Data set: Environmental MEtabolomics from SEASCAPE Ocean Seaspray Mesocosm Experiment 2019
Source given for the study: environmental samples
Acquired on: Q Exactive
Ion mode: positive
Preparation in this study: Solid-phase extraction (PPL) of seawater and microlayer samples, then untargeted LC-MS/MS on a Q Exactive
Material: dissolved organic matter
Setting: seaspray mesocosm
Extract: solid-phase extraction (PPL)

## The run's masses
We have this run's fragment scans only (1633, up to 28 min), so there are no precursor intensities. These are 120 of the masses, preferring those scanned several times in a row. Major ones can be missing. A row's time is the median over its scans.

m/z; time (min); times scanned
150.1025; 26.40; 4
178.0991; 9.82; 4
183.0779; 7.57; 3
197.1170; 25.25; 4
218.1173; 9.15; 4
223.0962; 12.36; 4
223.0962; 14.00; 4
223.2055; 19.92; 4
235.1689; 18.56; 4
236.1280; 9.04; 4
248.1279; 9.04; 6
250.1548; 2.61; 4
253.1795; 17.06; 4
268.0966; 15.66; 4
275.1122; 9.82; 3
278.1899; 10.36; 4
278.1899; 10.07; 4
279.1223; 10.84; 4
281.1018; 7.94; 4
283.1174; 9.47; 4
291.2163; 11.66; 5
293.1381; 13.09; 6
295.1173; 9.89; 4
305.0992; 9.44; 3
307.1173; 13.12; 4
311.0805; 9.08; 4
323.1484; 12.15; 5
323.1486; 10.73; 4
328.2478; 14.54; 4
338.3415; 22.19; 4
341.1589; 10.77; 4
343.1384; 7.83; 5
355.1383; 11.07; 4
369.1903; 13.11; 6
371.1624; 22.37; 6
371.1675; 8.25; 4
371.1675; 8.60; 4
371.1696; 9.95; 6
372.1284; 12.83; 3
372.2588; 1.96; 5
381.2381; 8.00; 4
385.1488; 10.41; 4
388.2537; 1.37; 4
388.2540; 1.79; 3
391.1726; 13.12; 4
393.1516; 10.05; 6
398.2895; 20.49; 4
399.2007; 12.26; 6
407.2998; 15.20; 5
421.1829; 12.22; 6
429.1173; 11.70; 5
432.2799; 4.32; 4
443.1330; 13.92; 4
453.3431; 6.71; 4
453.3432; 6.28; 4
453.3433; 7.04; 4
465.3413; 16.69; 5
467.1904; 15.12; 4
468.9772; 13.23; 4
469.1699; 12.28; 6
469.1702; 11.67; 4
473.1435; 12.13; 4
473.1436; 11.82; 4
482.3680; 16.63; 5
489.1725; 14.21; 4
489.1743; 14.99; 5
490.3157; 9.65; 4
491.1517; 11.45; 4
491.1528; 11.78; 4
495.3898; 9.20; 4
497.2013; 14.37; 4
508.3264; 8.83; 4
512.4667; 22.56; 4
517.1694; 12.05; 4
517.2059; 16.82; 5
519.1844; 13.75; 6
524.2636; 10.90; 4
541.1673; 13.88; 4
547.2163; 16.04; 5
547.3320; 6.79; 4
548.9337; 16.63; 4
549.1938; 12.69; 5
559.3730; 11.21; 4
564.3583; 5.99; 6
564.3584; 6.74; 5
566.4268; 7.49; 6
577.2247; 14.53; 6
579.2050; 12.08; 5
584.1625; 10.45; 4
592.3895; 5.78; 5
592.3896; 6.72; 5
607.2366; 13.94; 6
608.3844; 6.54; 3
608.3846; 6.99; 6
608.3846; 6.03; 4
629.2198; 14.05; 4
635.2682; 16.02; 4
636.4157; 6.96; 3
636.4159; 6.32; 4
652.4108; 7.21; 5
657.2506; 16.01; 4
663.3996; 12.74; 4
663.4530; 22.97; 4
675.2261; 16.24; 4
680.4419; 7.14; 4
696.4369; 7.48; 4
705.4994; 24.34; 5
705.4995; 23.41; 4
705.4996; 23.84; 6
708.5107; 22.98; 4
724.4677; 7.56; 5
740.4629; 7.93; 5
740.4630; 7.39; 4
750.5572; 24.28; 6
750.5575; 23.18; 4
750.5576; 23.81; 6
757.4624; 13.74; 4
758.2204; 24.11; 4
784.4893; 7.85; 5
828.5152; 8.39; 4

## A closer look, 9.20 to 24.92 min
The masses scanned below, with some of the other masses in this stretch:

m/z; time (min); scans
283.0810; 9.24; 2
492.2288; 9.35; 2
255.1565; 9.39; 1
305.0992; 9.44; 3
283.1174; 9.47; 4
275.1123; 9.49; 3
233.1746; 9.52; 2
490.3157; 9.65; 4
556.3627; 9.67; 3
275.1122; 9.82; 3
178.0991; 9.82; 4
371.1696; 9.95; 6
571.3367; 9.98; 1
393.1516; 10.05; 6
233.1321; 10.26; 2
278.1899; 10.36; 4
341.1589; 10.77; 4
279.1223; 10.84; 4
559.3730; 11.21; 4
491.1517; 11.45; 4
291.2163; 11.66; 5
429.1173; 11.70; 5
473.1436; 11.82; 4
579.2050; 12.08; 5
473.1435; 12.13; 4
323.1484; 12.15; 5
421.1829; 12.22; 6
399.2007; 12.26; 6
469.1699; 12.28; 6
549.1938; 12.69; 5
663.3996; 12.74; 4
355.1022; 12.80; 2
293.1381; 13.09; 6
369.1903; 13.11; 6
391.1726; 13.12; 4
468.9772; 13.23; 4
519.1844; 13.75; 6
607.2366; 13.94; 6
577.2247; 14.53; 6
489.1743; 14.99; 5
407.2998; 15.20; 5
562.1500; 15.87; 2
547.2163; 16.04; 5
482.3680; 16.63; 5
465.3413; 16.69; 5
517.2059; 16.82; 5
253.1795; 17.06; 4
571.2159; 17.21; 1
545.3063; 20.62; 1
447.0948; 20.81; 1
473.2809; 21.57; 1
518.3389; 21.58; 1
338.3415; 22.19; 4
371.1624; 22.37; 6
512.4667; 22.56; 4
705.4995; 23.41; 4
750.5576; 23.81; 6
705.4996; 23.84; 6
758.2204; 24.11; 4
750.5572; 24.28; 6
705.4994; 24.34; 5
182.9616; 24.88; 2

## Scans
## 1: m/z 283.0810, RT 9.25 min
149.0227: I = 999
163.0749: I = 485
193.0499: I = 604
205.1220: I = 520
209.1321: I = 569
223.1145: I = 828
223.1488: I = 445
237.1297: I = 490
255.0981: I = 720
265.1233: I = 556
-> C13H15O7+; most likely C13H14O7 as [M+H]+. No structure assigned.

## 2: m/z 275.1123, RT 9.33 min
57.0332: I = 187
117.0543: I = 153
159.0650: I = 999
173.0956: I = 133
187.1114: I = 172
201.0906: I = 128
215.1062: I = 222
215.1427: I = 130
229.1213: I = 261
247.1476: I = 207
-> Tentative composition C12H19O7+.

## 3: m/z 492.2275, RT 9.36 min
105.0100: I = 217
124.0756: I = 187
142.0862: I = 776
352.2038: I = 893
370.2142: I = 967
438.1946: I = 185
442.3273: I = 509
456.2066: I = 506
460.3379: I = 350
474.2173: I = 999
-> Mass differences fit H2O to 474.2173, 2 H2O to 456.2066, 3 H2O to 438.1946. Low-mass fragments fit 142.0862 C7H12NO2+, 124.0756 C7H10NO+. Formula: undetermined. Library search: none.

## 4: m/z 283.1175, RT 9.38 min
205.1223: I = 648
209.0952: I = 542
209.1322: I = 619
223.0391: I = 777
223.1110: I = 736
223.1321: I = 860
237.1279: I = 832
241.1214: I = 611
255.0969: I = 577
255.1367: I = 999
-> Tentative composition C14H19O6+. This scan alone may not settle the call.

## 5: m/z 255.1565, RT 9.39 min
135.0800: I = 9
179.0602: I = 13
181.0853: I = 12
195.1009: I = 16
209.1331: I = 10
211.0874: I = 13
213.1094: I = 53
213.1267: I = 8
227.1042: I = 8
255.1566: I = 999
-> Tentative composition C12H24NaO4+.

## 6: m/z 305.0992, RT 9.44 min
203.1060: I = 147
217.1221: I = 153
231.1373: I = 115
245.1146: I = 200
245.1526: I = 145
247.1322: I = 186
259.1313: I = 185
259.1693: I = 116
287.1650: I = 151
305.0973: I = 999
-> Tentative composition C14H18NaO6+. This scan alone may not settle the call.

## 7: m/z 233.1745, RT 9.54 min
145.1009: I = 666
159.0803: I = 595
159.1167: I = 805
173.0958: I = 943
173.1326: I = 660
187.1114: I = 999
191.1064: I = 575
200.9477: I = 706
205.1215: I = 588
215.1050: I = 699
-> Formula: undetermined. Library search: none.

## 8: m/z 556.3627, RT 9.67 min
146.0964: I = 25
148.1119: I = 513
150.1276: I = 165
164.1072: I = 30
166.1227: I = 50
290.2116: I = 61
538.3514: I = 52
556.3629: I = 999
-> Mass differences fit H2O to 538.3514. Low-mass fragments fit 166.1227 C10H16NO+, 164.1072 C10H14NO+, 150.1276 C10H16N+, 148.1119 C10H14N+. Formula: undetermined. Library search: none.

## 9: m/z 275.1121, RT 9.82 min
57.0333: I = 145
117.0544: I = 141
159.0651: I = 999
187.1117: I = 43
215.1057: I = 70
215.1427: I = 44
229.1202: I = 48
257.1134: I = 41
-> Tentative composition C12H19O7+. Confidence 0.57.
Peak assignments: m/z 57.0333 C3H5O+; m/z 117.0544 C5H9O3+; m/z 159.0651 C7H11O4+
Possible structures for C12H18O7 [M+H]+ (probability): 0.09 2,3-diacetyloxypropyl 4-oxopentanoate, CC(=O)CCC(=O)OCC(COC(C)=O)OC(C)=O; 0.08 CC(=O)CCC(=O)OC(COC(C)=O)COC(C)=O (in silico); 0.83 not listed

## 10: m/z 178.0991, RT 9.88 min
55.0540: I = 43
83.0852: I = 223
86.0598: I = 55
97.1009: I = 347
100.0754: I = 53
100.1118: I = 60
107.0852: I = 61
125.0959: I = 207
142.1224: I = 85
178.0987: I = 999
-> [M+H]+ of C8H16ClNO; best candidate, uncertain: 8-chlorooctanamide, NC(=O)CCCCCCCCl. Confidence 0.64. Class: Fatty Acyls.
Peak assignments: m/z 55.0540 C4H7+; m/z 83.0852 C6H11+ loss of C2H6ClNO; m/z 86.0598 C4H8NO+ loss of C4H9Cl; m/z 97.1009 C7H13+ loss of CH4ClNO; m/z 100.0754 C5H10NO+ loss of C3H7Cl; m/z 100.1118 C6H14N+ loss of C2H3ClO; m/z 142.1224 C8H16NO+ loss of HCl; m/z 178.0987 C8H17ClNO+ precursor
Possible structures for C8H16ClNO [M+H]+ (probability): 0.64 8-chlorooctanamide, NC(=O)CCCCCCCCl; 0.36 not listed

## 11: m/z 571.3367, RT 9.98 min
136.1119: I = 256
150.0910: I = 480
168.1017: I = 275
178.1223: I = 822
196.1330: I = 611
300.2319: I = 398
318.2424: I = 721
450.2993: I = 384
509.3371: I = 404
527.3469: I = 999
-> C32H47N2O7+; most likely C32H46N2O7 as [M+H]+. No structure assigned. This scan alone may not settle the call. Confidence 0.80.
Peak assignments: m/z 136.1119 C9H14N+; m/z 150.0910 C9H12NO+; m/z 168.1017 C9H14NO2+; m/z 178.1223 C11H16NO+; m/z 196.1330 C11H18NO2+; m/z 300.2319 C20H30NO+; m/z 318.2424 C20H32NO2+; m/z 450.2993 C29H40NO3+; m/z 509.3371 C31H45N2O4+ loss of CH2O3; m/z 527.3469 C31H47N2O5+ loss of CO2

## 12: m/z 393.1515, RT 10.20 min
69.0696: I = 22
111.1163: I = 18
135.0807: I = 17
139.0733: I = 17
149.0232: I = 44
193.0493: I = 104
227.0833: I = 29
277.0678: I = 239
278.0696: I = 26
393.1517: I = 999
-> Tentative composition C18H26NaO8+. Confidence 0.51.
Peak assignments: m/z 69.0696 C5H9+; m/z 111.1163 C8H15+; m/z 135.0807 C9H11O+; m/z 139.0733 C6H12NaO2+; m/z 149.0232 C8H5O3+; m/z 193.0493 C10H9O4+; m/z 277.0678 C12H14NaO6+; m/z 393.1517 C18H26NaO8+ precursor

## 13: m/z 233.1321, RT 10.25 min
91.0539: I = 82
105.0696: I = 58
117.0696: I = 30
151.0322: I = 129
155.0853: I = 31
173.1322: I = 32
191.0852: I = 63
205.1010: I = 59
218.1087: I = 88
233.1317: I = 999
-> Tentative composition C18H17+. Confidence 0.81.
Peak assignments: m/z 91.0539 C7H7+; m/z 105.0696 C8H9+; m/z 117.0696 C9H9+; m/z 155.0853 C12H11+ loss of C6H6; m/z 191.0852 C15H11+ loss of C3H6; m/z 205.1010 C16H13+ loss of C2H4; m/z 218.1087 C17H14+•; m/z 233.1317 C18H17+ precursor

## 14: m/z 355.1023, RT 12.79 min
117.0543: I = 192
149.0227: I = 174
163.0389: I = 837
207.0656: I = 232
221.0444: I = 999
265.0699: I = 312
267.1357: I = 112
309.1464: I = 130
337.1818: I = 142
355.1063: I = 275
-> C16H19O9+; most likely C16H18O9 as [M+H]+. No structure assigned. Confidence 0.90.
Peak assignments: m/z 117.0543 C5H9O3+; m/z 149.0227 C8H5O3+; m/z 163.0389 C9H7O3+; m/z 207.0656 C11H11O4+; m/z 221.0444 C11H9O5+; m/z 265.0699 C13H13O6+ loss of C3H6O3

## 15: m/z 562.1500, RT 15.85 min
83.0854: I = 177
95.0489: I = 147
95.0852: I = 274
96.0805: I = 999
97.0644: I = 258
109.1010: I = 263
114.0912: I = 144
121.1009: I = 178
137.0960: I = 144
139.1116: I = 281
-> Low-mass fragments fit 139.1116 C9H15O+, 137.0960 C9H13O+, 121.1009 C9H13+, 114.0912 C6H12NO+, 109.1010 C8H13+, 97.0644 C6H9O+, 96.0805 C6H10N+, 95.0852 C7H11+, 95.0489 C6H7O+, 83.0854 C6H11+. Formula: undetermined. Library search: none.

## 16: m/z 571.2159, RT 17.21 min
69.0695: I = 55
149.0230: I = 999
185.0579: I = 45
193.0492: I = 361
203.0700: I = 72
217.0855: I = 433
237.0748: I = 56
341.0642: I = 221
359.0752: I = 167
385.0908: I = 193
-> Tentative composition C30H35O11+. Another ion of the same compound would help confirm this. Confidence 0.78.
Peak assignments: m/z 69.0695 C5H9+; m/z 149.0230 C8H5O3+; m/z 193.0492 C10H9O4+; m/z 203.0700 C12H11O3+; m/z 217.0855 C13H13O3+; m/z 237.0748 C12H13O5+; m/z 341.0642 C18H13O7+; m/z 359.0752 C18H15O8+; m/z 385.0908 C20H17O8+

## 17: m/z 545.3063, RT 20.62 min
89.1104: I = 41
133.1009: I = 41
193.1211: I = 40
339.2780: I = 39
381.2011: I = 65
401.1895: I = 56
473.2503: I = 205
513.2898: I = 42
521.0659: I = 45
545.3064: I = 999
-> Tentative composition C29H46NaO8+. This scan alone may not settle the call.

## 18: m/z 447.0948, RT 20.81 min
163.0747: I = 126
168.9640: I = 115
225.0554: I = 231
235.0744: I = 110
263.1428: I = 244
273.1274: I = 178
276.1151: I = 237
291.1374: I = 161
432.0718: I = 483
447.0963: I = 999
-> C26H24BrO2+; most likely C26H23BrO2 as [M+H]+. No structure assigned. Confidence 0.89.
Peak assignments: m/z 163.0747 C10H11O2+; m/z 168.9640 C7H6Br+; m/z 235.0744 C16H11O2+; m/z 263.1428 C19H19O+; m/z 273.1274 C20H17O+; m/z 291.1374 C20H19O2+; m/z 432.0718 C25H21BrO2+•; m/z 447.0963 C26H24BrO2+ precursor

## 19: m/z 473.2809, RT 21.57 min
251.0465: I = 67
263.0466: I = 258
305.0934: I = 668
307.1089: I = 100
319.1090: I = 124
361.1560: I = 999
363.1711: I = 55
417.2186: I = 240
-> C28H42O4P+; most likely C28H41O4P as [M+H]+. No structure assigned. Confidence 0.77. Class: Organic phosphoric acids and derivatives.
Peak assignments: m/z 251.0465 C12H12O4P+; m/z 263.0466 C13H12O4P+; m/z 305.0934 C16H18O4P+; m/z 307.1089 C16H20O4P+; m/z 319.1090 C17H20O4P+; m/z 361.1560 C20H26O4P+; m/z 363.1711 C20H28O4P+; m/z 417.2186 C24H34O4P+ loss of C4H8
Possible structures for C28H41O4P [M+H]+ (probability): 0.49 CC(C)(C)c1cc2c(c(C(C)(C)C)c1)OP(=O)(O)Oc1c-2cc(C(C)(C)C)cc1C(C)(C)C; 0.51 not listed

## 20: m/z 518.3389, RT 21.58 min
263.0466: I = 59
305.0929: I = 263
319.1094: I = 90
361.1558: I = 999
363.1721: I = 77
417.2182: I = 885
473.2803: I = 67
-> Ranked ion formulas (unconfirmed): C30H49NO4P+ 0.80. Top candidate: [M+H]+ of C30H48NO4P. Under C30H49NO4P+: fragment formulas: 473.2803 C28H42O4P+, 417.2182 C24H34O4P+, 363.1721 C20H28O4P+, 361.1558 C20H26O4P+, 319.1094 C17H20O4P+, 305.0929 C16H18O4P+, 263.0466 C13H12O4P+. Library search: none.

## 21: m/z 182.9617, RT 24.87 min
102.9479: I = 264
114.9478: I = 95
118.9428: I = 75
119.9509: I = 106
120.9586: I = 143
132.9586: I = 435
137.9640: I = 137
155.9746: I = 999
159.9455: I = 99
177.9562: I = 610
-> Likely inorganic or metal-containing ion. Confidence 0.80.

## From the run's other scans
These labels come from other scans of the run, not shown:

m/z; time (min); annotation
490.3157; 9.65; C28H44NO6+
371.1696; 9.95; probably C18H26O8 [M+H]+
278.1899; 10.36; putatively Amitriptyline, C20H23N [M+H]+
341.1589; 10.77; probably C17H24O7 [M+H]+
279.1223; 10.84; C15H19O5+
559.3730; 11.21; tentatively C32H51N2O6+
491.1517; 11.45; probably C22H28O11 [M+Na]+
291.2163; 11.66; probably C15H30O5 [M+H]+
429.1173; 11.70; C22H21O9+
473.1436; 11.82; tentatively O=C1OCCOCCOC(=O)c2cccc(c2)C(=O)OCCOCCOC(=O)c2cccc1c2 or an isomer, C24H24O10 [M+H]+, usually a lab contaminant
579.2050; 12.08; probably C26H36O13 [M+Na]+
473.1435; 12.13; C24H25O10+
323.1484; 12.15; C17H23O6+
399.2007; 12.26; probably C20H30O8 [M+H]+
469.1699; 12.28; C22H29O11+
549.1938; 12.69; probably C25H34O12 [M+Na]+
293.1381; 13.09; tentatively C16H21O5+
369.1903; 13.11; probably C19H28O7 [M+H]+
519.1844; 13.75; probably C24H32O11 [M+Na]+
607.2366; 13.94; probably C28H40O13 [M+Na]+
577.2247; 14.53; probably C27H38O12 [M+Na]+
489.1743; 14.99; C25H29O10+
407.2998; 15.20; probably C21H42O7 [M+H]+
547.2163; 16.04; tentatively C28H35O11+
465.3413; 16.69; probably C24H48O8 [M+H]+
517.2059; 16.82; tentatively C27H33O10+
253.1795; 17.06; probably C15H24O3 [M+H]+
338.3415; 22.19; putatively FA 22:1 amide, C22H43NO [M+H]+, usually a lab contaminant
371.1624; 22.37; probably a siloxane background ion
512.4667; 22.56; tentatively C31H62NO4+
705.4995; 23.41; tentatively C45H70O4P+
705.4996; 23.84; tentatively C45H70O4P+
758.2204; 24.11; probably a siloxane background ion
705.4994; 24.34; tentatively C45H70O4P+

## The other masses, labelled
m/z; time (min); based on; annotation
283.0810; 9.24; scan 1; probably C13H14O7 [M+H]+
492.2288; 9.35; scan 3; no label
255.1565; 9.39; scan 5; tentatively C12H24NaO4+
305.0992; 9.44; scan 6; tentatively C14H18NaO6+
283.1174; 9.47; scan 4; tentatively C14H19O6+
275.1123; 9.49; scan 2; tentatively C12H19O7+
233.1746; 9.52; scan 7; no label
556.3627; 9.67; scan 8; no label
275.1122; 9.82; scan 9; tentatively C12H19O7+
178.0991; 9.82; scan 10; tentatively 8-chlorooctanamide, C8H16ClNO [M+H]+
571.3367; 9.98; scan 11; probably C32H46N2O7 [M+H]+
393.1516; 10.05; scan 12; tentatively C18H26NaO8+
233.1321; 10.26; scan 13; tentatively C18H17+
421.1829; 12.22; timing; probably [M+Na]+ of the molecule that gives 399.2007 (C20H30O8)
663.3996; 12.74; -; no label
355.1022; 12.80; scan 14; probably C16H18O9 [M+H]+
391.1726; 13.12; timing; probably [M+Na]+ of the molecule that gives 369.1903 (C19H28O7)
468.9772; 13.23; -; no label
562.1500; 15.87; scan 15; no label
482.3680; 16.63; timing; probably [M+NH4]+ of the molecule that gives 465.3413 (C24H48O8)
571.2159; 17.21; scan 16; tentatively C30H35O11+
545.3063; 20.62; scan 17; tentatively C29H46NaO8+
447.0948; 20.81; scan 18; probably C26H23BrO2 [M+H]+
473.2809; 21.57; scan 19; probably C28H41O4P [M+H]+
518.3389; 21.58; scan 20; no label
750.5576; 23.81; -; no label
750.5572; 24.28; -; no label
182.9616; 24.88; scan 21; probably an inorganic or metal-containing ion

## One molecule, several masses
- At 12.26 min, 2 masses probably come from one molecule, C20H30O8: 399.2007 [M+H]+ and 421.1829 [M+Na]+.
- At 13.11 min, 2 masses probably come from one molecule, C19H28O7: 369.1903 [M+H]+ and 391.1726 [M+Na]+.
- At 16.69 min, 2 masses probably come from one molecule, C24H48O8: 465.3413 [M+H]+ and 482.3680 [M+NH4]+.